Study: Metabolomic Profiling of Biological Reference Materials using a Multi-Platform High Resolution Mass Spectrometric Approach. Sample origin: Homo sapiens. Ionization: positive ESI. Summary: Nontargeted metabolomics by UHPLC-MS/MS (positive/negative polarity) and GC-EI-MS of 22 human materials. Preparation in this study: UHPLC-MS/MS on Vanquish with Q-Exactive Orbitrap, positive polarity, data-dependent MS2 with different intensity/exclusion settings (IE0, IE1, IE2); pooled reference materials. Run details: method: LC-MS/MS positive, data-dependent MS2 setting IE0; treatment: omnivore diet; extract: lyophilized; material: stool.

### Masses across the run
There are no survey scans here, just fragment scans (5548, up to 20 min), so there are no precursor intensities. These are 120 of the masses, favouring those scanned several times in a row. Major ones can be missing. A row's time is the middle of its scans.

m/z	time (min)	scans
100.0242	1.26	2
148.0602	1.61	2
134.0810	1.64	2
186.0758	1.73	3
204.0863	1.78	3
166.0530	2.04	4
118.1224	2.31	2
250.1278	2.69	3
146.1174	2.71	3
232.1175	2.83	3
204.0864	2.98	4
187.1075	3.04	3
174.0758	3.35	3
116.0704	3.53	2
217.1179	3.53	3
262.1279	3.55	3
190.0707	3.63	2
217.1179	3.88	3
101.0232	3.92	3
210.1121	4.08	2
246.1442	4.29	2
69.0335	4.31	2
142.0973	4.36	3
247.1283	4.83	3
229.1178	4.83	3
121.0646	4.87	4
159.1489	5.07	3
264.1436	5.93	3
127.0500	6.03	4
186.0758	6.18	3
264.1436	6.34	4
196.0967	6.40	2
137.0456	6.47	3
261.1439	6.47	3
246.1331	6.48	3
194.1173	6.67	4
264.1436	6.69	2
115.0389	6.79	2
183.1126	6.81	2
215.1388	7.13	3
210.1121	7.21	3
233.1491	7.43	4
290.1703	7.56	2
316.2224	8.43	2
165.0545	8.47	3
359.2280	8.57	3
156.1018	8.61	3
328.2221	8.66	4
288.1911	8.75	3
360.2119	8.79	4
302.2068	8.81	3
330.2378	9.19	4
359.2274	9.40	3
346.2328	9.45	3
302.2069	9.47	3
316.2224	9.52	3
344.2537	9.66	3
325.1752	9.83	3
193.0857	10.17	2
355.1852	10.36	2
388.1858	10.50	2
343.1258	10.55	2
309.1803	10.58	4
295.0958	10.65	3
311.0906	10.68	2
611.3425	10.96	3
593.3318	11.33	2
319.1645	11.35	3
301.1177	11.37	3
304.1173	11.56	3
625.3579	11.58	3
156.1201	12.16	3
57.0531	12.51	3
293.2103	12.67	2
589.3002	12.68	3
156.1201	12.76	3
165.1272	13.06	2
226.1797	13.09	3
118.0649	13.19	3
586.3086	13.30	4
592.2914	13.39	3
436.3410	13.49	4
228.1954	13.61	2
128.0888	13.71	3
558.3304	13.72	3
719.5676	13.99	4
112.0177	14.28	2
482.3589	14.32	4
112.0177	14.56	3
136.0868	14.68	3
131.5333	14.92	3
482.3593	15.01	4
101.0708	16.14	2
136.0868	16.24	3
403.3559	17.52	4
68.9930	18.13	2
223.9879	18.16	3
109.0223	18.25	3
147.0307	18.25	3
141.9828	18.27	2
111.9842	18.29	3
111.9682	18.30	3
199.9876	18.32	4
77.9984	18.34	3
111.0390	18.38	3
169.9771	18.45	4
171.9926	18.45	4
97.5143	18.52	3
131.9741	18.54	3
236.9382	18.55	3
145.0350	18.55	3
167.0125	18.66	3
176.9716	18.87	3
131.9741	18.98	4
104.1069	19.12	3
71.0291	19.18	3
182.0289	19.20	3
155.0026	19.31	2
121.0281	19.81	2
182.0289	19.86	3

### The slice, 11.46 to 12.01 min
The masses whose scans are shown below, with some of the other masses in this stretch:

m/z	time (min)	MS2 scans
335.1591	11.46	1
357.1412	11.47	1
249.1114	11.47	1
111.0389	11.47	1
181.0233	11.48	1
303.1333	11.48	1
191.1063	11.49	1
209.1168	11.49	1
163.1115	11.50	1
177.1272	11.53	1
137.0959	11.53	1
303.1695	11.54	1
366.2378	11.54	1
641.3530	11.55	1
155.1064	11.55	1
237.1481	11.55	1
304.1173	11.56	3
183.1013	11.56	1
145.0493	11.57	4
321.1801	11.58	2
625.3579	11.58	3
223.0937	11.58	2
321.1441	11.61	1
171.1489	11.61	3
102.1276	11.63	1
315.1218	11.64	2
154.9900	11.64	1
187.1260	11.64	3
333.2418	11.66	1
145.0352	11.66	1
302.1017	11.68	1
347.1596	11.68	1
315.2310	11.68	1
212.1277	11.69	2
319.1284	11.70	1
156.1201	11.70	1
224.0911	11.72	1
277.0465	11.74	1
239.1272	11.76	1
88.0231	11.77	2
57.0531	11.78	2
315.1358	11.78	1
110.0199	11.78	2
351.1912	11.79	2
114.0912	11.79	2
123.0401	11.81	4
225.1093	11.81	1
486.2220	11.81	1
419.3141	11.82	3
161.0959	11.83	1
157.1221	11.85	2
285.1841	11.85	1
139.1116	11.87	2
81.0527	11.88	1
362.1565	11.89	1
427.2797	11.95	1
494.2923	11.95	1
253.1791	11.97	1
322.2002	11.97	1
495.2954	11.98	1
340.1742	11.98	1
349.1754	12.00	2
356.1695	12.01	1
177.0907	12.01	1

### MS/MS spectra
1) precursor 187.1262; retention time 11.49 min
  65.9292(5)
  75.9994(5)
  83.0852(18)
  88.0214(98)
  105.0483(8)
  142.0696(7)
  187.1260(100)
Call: [M+H]+ of C9H18N2S, probably 3-cyclohexyl-1,1-dimethylthiourea, CN(C)C(=S)NC1CCCCC1.
Structure candidates for C9H18N2S [M+H]+, most likely first:
  3-cyclohexyl-1,1-dimethylthiourea, CN(C)C(=S)NC1CCCCC1: 0.75
  none of these: 0.25
Peak formulas, by exact mass:
  83.0852 C6H11+
  88.0214 C3H6NS+ (C6H13N lost)
  105.0483 C3H9N2S+ (C6H10 lost)
  187.1260 precursor

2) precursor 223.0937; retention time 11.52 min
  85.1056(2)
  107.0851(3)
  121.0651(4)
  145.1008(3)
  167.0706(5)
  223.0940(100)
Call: Tentative composition C10H16NaO4+.
Structure candidates for C10H16O4 [M+Na]+, most likely first:
  dimethyl 2-methyl-5-methylidenehexanedioate, C=C(CCC(C)C(=O)OC)C(=O)OC: 0.13
  none of these: 0.87
Peak formulas, by exact mass:
  107.0851 C8H11+
  121.0651 C8H9O+
  167.0706 C9H11O3+
  223.0940 precursor

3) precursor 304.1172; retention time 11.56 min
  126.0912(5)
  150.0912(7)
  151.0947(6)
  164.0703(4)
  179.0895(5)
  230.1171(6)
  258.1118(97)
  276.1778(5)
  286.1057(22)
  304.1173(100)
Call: Composition C16H18NO5+; not identified further.
Peak formulas, by exact mass:
  126.0912 C7H12NO+
  150.0912 C9H12NO+
  164.0703 C9H10NO2+
  230.1171 C14H16NO2+ (C2H2O3 lost)
  258.1118 C15H16NO3+ (CH2O2 lost)
  304.1173 precursor

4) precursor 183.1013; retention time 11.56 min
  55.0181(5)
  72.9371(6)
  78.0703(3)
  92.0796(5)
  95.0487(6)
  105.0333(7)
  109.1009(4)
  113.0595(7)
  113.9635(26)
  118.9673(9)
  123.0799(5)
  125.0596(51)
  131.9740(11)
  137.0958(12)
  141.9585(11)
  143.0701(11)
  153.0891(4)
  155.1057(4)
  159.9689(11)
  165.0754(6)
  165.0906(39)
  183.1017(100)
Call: Composition C10H15O3+; not identified further.
Peak formulas, by exact mass:
  55.0181 C3H3O+
  95.0487 C6H7O+ (C4H8O2 lost)
  105.0333 C7H5O+
  109.1009 C8H13+ (C2H2O3 lost)
  113.0595 C6H9O2+ (C4H6O lost)
  123.0799 C8H11O+ (C2H4O2 lost)
  125.0596 C7H9O2+ (C3H6O lost)
  137.0958 C9H13O+ (CH2O2 lost)
  143.0701 C7H11O3+ (C3H4 lost)
  155.1057 C9H15O2+ (CO lost)
  165.0906 C10H13O2+ (H2O lost)
  183.1017 precursor

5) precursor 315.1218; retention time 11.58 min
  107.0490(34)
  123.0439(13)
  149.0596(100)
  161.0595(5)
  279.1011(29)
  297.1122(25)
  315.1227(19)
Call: C18H19O5+; most likely C18H18O5 as [M+H]+. No structure assigned.
Structure candidates for C18H18O5 [M+H]+, most likely first:
  4-Hydroxyenterolactone, O=C1OCC(Cc2cccc(O)c2)C1Cc1ccc(O)c(O)c1: 0.23
  4'-Hydroxyenterolactone, O=C1OCC(Cc2ccc(O)c(O)c2)C1Cc1cccc(O)c1: 0.20
  5-Hydroxyenterolactone, O=C1OCC(Cc2cccc(O)c2)C1Cc1cc(O)cc(O)c1: 0.06
  2'-Hydroxyenterolactone, O=C1OCC(Cc2cccc(O)c2O)C1Cc1cccc(O)c1: 0.05
  none of these: 0.46
Peak formulas, by exact mass:
  107.0490 C7H7O+
  123.0439 C7H7O2+
  149.0596 C9H9O2+
  161.0595 C10H9O2+
  279.1011 C18H15O3+ (2 H2O lost)
  297.1122 C18H17O4+ (H2O lost)
  315.1227 precursor

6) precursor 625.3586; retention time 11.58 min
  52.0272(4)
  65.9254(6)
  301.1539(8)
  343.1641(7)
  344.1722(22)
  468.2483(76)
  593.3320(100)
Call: C34H49N4O7+; most likely C34H48N4O7 as [M+H]+. No structure assigned.
Peak formulas, by exact mass:
  301.1539 C17H21N2O3+
  343.1641 C19H23N2O4+
  344.1722 C19H24N2O4+•
  468.2483 C26H34N3O5+
  593.3320 C33H45N4O6+ (CH4O lost)

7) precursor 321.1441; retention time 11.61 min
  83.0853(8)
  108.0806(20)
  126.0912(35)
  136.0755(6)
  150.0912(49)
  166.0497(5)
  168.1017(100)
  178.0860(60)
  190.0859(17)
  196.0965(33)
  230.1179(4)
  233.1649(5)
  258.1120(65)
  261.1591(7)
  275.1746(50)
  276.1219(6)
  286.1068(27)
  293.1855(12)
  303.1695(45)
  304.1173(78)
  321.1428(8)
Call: Tentative composition C16H21N2O5+. A better scan would help confirm this.
Peak formulas, by exact mass:
  83.0853 C6H11+
  108.0806 C7H10N+
  126.0912 C7H12NO+
  136.0755 C8H10NO+
  150.0912 C9H12NO+
  166.0497 C8H8NO3+
  168.1017 C9H14NO2+
  178.0860 C10H12NO2+
  190.0859 C11H12NO2+
  196.0965 C10H14NO3+
  230.1179 C14H16NO2+ (C2H5NO3 lost)
  233.1649 C14H21N2O+ (C2O4 lost)
  258.1120 C15H16NO3+ (CH5NO2 lost)
  276.1219 C15H18NO4+ (CH3NO lost)
  286.1068 C16H16NO4+ (H2O + NH3 lost)
  304.1173 C16H18NO5+ (NH3 lost)
  321.1428 precursor

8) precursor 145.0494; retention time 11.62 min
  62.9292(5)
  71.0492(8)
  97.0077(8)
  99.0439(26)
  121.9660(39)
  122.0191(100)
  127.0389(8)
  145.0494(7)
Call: Composition C6H9O4+; not identified further. Some main peaks are unassigned, so the spectrum may be mixed.

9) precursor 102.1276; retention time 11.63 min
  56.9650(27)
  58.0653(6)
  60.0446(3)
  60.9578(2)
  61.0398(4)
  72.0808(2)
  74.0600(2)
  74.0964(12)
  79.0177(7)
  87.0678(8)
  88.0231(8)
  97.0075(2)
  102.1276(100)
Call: Tentative composition C6H16N+.

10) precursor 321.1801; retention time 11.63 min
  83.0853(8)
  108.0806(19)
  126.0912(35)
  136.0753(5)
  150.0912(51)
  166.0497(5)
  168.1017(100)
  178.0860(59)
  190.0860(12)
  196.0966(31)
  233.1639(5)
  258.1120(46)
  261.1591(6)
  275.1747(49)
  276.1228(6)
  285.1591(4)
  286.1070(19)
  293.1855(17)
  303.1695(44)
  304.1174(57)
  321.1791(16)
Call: Composition C17H25N2O4+; not identified further.
Peak formulas, by exact mass:
  83.0853 C6H11+
  108.0806 C7H10N+
  126.0912 C7H12NO+
  136.0753 C8H10NO+
  150.0912 C9H12NO+
  166.0497 C8H8NO3+
  168.1017 C9H14NO2+
  178.0860 C10H12NO2+
  190.0860 C11H12NO2+
  196.0966 C10H14NO3+
  233.1639 C14H21N2O+ (C3H4O3 lost)
  258.1120 C15H16NO3+
  261.1591 C15H21N2O2+ (C2H4O2 lost)
  275.1747 C16H23N2O2+ (CH2O2 lost)
  276.1228 C15H18NO4+ (C2H7N lost)
  285.1591 C17H21N2O2+ (2 H2O lost)
  293.1855 C16H25N2O3+ (CO lost)
  303.1695 C17H23N2O3+ (H2O lost)
  321.1791 precursor

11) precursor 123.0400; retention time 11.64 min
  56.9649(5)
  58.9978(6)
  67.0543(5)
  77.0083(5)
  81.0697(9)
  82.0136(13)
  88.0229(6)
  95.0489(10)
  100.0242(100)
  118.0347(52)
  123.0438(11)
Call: Probably not a sample metabolite as such: magnesium adduct ion, MgC4H7N2O+.

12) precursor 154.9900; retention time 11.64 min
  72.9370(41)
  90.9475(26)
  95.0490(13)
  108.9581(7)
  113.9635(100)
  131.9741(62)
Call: Reads as inorganic or metal-containing ion.

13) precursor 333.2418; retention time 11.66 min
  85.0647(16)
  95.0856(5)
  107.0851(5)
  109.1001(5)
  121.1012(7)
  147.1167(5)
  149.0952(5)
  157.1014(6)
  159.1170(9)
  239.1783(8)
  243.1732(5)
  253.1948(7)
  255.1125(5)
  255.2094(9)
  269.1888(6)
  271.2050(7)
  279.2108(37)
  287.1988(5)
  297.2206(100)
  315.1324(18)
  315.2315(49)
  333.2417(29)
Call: Composition C21H33O3+; not identified further.
Peak formulas, by exact mass:
  85.0647 C5H9O+
  95.0856 C7H11+
  107.0851 C8H11+
  109.1001 C8H13+
  121.1012 C9H13+
  147.1167 C11H15+
  149.0952 C10H13O+
  157.1014 C12H13+
  159.1170 C12H15+
  239.1783 C18H23+
  243.1732 C17H23O+ (C4H10O2 lost)
  253.1948 C19H25+
  269.1888 C19H25O+
  271.2050 C19H27O+ (C2H6O2 lost)
  279.2108 C21H27+ (3 H2O lost)
  297.2206 C21H29O+ (2 H2O lost)
  315.2315 C21H31O2+ (H2O lost)
  333.2417 precursor

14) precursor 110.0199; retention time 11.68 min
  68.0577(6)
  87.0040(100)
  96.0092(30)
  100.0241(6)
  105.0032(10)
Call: Reads as inorganic or metal-containing ion.

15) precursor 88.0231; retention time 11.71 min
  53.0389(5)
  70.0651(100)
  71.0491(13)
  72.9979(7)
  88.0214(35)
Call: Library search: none. Formula: undetermined.

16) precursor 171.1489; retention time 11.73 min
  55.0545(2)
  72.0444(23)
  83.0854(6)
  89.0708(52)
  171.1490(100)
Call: C9H19N2O+; most likely C9H18N2O as [M+H]+. No structure assigned.
Structure candidates for C9H18N2O [M+H]+, most likely first:
  3-Cyclohexyl-1,1-dimethylurea, CN(C)C(=O)NC1CCCCC1: 0.28
  none of these: 0.72
Peak formulas, by exact mass:
  55.0545 C4H7+
  72.0444 C3H6NO+ (C6H13N lost)
  83.0854 C6H11+ (C3H8N2O lost)
  89.0708 C3H9N2O+ (C6H10 lost)
  171.1490 precursor

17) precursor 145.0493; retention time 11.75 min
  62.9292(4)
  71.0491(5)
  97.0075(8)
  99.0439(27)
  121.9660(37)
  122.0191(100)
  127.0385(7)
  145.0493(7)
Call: Composition C6H9O4+; not identified further. May be an in-source fragment. Some main peaks are unassigned, so the spectrum may be mixed.

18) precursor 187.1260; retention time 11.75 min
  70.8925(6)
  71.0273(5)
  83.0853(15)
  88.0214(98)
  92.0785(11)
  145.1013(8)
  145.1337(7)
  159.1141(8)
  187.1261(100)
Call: [M+H]+ of C9H18N2S, probably 3-cyclohexyl-1,1-dimethylthiourea, CN(C)C(=S)NC1CCCCC1. A better scan would help confirm this.
Structure candidates for C9H18N2S [M+H]+, most likely first:
  3-cyclohexyl-1,1-dimethylthiourea, CN(C)C(=S)NC1CCCCC1: 0.73
  none of these: 0.27
Peak formulas, by exact mass:
  83.0853 C6H11+
  88.0214 C3H6NS+ (C6H13N lost)
  187.1261 precursor

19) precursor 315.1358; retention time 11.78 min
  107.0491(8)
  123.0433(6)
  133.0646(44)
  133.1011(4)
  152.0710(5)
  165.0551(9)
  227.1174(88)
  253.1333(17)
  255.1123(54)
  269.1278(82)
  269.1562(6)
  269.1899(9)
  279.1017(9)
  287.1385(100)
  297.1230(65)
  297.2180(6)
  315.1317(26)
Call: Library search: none. Formula: undetermined. By mass alone: 152.0710 C8H10NO2+, 107.0491 C7H7O+.

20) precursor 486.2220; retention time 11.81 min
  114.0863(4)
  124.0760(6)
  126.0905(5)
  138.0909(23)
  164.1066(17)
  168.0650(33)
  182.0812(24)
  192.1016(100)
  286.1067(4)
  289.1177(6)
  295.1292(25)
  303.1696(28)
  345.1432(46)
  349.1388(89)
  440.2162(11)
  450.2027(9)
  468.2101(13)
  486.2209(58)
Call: C25H32N3O7+; most likely C25H31N3O7 as [M+H]+. No structure assigned.
Peak formulas, by exact mass:
  124.0760 C7H10NO+
  126.0905 C7H12NO+
  138.0909 C8H12NO+
  164.1066 C10H14NO+
  168.0650 C8H10NO3+
  182.0812 C9H12NO3+
  192.1016 C11H14NO2+
  286.1067 C16H16NO4+
  289.1177 C15H17N2O4+
  295.1292 C14H19N2O5+
  303.1696 C17H23N2O3+
  345.1432 C18H21N2O5+
  349.1388 C17H21N2O6+
  440.2162 C24H30N3O5+ (CH2O2 lost)
  450.2027 C25H28N3O5+ (2 H2O lost)
  486.2209 precursor

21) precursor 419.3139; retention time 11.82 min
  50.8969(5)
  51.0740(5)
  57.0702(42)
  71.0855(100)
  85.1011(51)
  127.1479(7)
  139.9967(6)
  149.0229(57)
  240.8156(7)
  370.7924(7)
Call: C26H43O4+; most likely C26H42O4 as [M+H]+. No structure assigned.
Peak formulas, by exact mass:
  57.0702 C4H9+
  71.0855 C5H11+
  85.1011 C6H13+
  127.1479 C9H19+
  149.0229 C8H5O3+

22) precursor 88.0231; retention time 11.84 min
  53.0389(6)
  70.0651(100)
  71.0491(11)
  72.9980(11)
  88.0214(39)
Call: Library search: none. Formula: undetermined.

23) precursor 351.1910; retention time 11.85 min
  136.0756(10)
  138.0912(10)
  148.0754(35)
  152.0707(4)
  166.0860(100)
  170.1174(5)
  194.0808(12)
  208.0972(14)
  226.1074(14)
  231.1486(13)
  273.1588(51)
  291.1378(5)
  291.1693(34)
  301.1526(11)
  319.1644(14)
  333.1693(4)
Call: Tentative composition C18H27N2O5+.
Peak formulas, by exact mass:
  136.0756 C8H10NO+
  138.0912 C8H12NO+
  148.0754 C9H10NO+
  152.0707 C8H10NO2+
  166.0860 C9H12NO2+
  170.1174 C9H16NO2+
  194.0808 C10H12NO3+
  208.0972 C11H14NO3+
  226.1074 C11H16NO4+
  231.1486 C14H19N2O+
  273.1588 C16H21N2O2+ (C2H6O3 lost)
  291.1693 C16H23N2O3+ (C2H4O2 lost)
  319.1644 C17H23N2O4+ (CH4O lost)

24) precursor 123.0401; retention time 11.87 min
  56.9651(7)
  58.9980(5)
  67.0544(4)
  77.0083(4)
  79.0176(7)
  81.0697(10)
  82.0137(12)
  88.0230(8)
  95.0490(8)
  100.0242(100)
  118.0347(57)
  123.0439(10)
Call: Probably not a sample metabolite as such: magnesium adduct ion, MgC4H7N2O+.

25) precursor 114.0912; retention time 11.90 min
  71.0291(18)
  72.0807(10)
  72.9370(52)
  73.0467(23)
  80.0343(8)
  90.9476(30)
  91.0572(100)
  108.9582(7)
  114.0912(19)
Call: Composition C6H12NO+; not identified further. This ion alone may not settle the call. Some main peaks are unassigned, so the spectrum may be mixed.

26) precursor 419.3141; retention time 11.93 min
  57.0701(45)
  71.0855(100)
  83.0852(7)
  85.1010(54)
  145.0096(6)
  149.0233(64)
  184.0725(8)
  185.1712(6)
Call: C26H43O4+; most likely C26H42O4 as [M+H]+. No structure assigned.
Peak formulas, by exact mass:
  57.0701 C4H9+
  71.0855 C5H11+
  83.0852 C6H11+
  85.1010 C6H13+
  149.0233 C8H5O3+

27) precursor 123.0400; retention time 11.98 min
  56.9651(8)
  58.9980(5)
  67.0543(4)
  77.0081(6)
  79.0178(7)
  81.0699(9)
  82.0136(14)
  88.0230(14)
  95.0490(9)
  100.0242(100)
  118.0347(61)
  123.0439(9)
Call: Probably not a sample metabolite as such: magnesium adduct ion, MgC4H7N2O+.

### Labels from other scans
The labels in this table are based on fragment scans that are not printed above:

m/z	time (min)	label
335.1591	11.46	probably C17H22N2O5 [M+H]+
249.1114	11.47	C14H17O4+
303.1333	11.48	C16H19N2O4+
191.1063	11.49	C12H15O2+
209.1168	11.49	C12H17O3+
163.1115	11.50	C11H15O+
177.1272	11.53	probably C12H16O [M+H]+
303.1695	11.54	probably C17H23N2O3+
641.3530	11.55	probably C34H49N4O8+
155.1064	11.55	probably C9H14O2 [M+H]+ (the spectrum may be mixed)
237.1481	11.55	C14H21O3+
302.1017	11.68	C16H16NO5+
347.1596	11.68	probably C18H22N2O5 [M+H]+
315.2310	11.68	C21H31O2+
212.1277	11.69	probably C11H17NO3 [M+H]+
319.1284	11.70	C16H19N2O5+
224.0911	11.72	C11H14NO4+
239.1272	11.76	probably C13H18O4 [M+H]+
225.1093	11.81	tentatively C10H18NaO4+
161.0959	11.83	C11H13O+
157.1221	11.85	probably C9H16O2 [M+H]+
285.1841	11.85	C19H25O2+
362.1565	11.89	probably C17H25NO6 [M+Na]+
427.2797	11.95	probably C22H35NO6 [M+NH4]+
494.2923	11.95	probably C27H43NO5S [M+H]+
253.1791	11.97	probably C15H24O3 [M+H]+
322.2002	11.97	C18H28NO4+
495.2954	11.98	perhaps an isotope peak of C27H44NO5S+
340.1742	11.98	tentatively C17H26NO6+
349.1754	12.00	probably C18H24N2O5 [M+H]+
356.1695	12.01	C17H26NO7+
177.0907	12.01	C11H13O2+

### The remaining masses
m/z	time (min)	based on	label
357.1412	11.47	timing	probably [M+Na]+ of the molecule that gives 335.1591 (C17H22N2O5)
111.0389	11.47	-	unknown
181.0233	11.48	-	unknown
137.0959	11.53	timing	probably [M+H-H2O]+ of the molecule that gives 155.1064 (C9H14O2)
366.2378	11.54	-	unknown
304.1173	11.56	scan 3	C16H18NO5+
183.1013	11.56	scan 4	C10H15O3+
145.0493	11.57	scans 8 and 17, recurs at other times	probably C6H9O4+ (the spectrum may be mixed) (perhaps background, or a peak's tail)
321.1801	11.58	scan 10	C17H25N2O4+
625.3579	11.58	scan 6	probably C34H48N4O7 [M+H]+
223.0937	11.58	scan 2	tentatively C10H16NaO4+
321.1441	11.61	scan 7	tentatively C16H21N2O5+
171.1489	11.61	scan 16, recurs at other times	probably C9H18N2O [M+H]+ (perhaps background, or a peak's tail)
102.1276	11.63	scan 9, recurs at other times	tentatively C6H16N+ (perhaps background, or a peak's tail)
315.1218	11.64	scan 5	probably C18H18O5 [M+H]+
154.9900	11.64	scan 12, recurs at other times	probably an inorganic or metal-containing ion (perhaps background, or a peak's tail)
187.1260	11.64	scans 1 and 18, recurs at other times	likely 3-cyclohexyl-1,1-dimethylthiourea, C9H18N2S [M+H]+ (perhaps background, or a peak's tail)
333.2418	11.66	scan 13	C21H33O3+
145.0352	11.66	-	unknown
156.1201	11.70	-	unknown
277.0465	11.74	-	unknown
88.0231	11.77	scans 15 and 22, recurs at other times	unknown (perhaps background, or a peak's tail)
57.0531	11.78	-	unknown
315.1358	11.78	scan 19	unknown
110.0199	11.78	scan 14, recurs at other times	probably an inorganic or metal-containing ion (perhaps background, or a peak's tail)
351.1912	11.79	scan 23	tentatively C18H27N2O5+
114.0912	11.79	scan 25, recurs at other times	probably C6H12NO+ (the spectrum may be mixed) (perhaps background, or a peak's tail)
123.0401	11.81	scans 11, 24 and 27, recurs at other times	probably a magnesium adduct ion (perhaps background, or a peak's tail)
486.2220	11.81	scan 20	probably C25H31N3O7 [M+H]+
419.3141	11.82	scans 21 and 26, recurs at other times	probably C26H42O4 [M+H]+ (perhaps background, or a peak's tail)
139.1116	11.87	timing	probably [M+H-H2O]+ of the molecule that gives 157.1221 (C9H16O2)
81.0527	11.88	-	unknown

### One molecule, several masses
- At 11.46 min, 2 masses probably come from one molecule, C17H22N2O5: 335.1591 [M+H]+ and 357.1412 [M+Na]+.
- At 11.55 min, 2 masses probably come from one molecule, C9H14O2: 155.1064 [M+H]+ and 137.0959 [M+H-H2O]+.
- At 11.85 min, 2 masses probably come from one molecule, C9H16O2: 157.1221 [M+H]+ and 139.1116 [M+H-H2O]+.